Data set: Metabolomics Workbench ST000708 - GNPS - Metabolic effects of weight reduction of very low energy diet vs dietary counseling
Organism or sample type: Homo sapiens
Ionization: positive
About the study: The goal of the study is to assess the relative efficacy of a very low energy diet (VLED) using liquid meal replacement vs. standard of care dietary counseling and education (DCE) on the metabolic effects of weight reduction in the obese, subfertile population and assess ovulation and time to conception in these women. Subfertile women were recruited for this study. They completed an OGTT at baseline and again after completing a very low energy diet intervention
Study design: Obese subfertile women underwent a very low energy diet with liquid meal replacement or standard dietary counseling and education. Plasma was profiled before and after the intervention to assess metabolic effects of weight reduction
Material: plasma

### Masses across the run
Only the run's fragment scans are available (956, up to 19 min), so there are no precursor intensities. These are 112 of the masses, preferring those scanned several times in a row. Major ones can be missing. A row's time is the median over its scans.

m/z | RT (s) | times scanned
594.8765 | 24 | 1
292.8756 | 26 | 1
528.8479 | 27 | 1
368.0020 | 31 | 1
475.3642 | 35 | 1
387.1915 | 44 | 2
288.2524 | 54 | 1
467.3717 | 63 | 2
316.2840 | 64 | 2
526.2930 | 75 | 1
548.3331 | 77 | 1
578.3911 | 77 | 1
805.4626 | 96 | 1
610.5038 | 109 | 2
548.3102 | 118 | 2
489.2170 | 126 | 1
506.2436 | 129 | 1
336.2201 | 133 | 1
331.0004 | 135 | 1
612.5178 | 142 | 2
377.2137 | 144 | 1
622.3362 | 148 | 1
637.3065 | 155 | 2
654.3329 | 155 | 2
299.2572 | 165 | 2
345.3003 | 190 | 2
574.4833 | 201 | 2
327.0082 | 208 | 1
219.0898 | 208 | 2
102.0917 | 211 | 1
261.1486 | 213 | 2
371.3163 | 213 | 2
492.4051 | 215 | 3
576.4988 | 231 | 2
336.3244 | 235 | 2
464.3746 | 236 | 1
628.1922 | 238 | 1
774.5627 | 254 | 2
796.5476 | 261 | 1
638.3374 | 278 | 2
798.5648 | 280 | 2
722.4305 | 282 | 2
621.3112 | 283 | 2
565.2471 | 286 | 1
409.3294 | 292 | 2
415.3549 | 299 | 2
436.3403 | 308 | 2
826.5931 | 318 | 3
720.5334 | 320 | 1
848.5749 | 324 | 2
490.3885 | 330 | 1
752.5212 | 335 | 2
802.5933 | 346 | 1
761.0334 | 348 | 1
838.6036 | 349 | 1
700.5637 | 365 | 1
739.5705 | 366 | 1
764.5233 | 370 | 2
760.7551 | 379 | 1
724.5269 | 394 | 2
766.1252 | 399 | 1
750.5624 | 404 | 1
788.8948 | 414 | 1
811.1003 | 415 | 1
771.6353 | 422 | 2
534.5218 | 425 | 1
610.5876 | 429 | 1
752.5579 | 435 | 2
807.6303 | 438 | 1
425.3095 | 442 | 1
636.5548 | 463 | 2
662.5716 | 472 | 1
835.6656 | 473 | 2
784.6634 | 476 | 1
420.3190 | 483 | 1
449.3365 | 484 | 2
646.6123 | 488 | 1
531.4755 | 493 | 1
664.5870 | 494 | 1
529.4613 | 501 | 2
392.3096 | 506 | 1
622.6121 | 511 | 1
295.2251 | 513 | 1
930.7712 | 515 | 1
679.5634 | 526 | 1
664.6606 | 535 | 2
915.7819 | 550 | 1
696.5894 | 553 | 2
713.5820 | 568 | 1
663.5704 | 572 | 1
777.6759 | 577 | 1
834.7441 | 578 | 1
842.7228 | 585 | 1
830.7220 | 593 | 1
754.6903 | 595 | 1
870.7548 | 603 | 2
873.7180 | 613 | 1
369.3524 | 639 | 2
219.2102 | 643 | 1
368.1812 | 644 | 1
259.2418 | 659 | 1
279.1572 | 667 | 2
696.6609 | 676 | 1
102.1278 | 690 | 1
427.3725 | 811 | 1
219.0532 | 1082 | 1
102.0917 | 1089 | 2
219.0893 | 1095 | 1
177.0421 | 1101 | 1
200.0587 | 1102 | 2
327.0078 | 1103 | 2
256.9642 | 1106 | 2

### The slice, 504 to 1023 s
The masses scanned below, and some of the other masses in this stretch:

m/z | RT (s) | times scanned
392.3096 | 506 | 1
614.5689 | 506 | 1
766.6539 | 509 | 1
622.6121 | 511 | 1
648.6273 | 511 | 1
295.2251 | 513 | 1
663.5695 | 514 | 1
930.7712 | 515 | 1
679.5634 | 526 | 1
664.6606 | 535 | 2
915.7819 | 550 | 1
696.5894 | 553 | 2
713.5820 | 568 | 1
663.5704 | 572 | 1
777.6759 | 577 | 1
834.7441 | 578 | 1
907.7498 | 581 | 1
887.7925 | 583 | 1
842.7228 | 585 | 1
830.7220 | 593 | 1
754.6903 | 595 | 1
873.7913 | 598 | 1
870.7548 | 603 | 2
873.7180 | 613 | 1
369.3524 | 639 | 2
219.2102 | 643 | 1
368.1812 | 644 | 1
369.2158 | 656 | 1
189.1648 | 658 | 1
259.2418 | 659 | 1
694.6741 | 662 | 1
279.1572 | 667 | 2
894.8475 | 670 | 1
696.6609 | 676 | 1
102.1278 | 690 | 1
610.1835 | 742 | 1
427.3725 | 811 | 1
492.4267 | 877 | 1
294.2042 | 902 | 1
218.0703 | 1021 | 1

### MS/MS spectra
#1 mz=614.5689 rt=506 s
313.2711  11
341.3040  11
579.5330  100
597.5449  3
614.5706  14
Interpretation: Likely formula C37H72O5 ([M+NH4]+, ion C37H76NO5+). Estimated probability 0.87. Likely class: Glycerolipids.
Assigned peaks: 614.5706: C37H76NO5+ precursor; 579.5330: C37H71O4+ (loss of H2O + NH3); 341.3040: C21H41O3+

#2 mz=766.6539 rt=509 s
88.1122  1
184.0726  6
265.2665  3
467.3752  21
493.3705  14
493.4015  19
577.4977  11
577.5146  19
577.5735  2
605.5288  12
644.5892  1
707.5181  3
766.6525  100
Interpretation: Ion formula C46H88NO7+; adduct and structure open. This scan alone may not settle the call.

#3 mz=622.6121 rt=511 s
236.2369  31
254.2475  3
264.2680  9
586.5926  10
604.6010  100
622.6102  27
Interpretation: Tentatively the lipid Cer 40:1;O2 (C40H79NO3, [M+H]+). Estimated probability 0.56.
Assigned peaks: 622.6102: C40H80NO3+ precursor; 604.6010: C40H78NO2+ (loss of H2O); 586.5926: C40H76NO+ (loss of 2 H2O); 264.2680: C18H34N+; 236.2369: C16H30N+

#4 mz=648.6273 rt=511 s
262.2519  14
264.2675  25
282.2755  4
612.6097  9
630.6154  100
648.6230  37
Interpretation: Tentatively the lipid Cer 42:2;O2 (C42H81NO3, [M+H]+). Estimated probability 0.55.
Assigned peaks: 648.6230: C42H82NO3+ precursor; 630.6154: C42H80NO2+ (loss of H2O); 612.6097: C42H78NO+ (loss of 2 H2O); 264.2675: C18H34N+; 262.2519: C18H32N+

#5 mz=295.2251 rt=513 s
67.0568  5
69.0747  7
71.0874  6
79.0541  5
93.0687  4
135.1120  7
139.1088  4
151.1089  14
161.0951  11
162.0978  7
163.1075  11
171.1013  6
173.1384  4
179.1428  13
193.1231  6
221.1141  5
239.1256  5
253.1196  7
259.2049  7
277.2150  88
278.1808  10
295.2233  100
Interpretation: Mass differences fit H2O to 277.2150. Ranked ion formulas (unconfirmed): C18H31O3+ 0.86. Top candidate: [M+H]+ of C18H30O3. Under C18H31O3+: assigned ions: 277.2150 C18H29O2+, 259.2049 C18H27O+, 193.1231 C12H17O2+, 179.1428 C12H19O+, 171.1013 C9H15O3+, 161.0951 C11H13O+, 93.0687 C7H9+, 79.0541 C6H7+. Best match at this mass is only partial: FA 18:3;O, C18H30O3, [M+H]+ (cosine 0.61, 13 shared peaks).

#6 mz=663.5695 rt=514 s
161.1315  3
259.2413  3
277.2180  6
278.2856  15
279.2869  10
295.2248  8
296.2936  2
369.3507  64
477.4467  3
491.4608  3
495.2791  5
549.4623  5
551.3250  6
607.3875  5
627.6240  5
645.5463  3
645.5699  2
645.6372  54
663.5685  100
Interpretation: Ion formula C45H75O3+; adduct and structure open. This scan alone may not settle the call.

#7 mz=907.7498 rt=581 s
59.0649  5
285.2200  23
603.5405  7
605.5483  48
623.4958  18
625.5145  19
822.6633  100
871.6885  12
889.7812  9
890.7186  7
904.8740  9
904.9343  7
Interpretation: Best ion formula, uncertain: C57H99N2O6+. Another ion of the same compound would help confirm this. Estimated probability 0.89.
Assigned peaks: 890.7186: C57H96NO6+ (loss of NH3); 822.6633: C52H88NO6+ (loss of C5H11N); 623.4958: C36H67N2O6+; 285.2200: C20H29O+

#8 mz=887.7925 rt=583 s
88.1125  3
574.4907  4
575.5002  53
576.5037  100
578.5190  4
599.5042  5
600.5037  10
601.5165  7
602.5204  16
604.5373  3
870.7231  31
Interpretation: Best ion formula, uncertain: C56H104NO6+. What was isolated is the M+1 isotope of that ion.

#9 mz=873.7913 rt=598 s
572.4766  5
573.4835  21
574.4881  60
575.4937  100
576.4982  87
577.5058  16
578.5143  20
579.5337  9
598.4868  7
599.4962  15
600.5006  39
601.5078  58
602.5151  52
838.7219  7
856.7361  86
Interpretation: Best ion formula, uncertain: C56H105O6+.

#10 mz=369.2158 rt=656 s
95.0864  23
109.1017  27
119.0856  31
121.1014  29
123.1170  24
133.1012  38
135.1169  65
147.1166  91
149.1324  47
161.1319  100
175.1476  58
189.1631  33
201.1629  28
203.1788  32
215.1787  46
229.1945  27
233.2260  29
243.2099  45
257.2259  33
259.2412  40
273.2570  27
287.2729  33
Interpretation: By mass alone: 161.1319 C12H17+, 149.1324 C11H17+, 147.1166 C11H15+, 135.1169 C10H15+, 133.1012 C10H13+, 123.1170 C9H15+, 121.1014 C9H13+, 119.0856 C9H11+, 109.1017 C8H13+, 95.0864 C7H11+. Ranked ion formulas (unconfirmed): C22H29N2O3+ 0.16. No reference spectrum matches.

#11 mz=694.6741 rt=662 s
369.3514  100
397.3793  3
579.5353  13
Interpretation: Ranked ion formulas (unconfirmed): C44H88NO4+ 0.27. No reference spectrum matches.

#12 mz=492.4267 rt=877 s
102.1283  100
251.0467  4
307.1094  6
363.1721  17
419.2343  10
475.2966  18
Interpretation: By mass alone: 102.1283 C6H16N+. Ranked ion formulas (unconfirmed): C27H58NO6+ 0.12. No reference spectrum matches.

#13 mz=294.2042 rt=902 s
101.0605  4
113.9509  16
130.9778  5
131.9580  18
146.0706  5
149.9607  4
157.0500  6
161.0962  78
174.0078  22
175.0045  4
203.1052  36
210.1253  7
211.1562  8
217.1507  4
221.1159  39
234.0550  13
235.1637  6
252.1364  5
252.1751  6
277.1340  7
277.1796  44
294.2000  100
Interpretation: Ranked ion formulas (unconfirmed): C17H28NO3+ 0.40. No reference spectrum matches.

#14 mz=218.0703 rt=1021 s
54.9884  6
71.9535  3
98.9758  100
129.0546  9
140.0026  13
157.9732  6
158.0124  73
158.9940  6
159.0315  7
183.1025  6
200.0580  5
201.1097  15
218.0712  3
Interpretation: Reads as calcium adduct ion (CaC7H16NO4+). Estimated probability 0.62.

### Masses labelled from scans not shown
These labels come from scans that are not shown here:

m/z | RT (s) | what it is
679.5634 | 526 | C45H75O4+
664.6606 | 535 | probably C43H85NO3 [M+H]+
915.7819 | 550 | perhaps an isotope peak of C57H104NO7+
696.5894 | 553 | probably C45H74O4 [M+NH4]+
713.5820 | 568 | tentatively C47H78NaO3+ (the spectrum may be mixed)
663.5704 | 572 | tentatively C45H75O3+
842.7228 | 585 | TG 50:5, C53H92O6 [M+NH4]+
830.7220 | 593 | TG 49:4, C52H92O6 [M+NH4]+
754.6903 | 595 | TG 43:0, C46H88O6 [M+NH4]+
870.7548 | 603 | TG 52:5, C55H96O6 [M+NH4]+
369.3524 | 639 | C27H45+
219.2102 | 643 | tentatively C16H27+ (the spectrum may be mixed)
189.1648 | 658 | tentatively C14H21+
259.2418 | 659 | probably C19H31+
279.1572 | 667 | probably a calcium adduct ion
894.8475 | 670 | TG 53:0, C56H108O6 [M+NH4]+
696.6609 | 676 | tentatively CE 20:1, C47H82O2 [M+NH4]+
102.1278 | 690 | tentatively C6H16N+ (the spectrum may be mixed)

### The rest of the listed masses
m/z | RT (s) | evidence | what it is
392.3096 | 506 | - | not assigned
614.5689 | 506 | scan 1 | probably C37H72O5 [M+NH4]+
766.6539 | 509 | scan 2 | probably C46H88NO7+
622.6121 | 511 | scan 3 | tentatively Cer 40:1;O2, C40H79NO3 [M+H]+
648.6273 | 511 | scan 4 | tentatively Cer 42:2;O2, C42H81NO3 [M+H]+
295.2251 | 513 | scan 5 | not assigned
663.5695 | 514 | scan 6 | probably C45H75O3+
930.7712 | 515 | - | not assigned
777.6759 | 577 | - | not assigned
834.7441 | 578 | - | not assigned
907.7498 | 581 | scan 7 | tentatively C57H99N2O6+
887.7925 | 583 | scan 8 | perhaps an isotope peak of C56H104NO6+
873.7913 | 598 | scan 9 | tentatively C56H105O6+
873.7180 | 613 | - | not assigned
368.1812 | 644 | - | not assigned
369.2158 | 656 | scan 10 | not assigned
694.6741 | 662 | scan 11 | not assigned
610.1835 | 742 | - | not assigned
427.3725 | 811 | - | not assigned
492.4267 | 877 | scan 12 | not assigned
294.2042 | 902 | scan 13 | not assigned
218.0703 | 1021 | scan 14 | probably a calcium adduct ion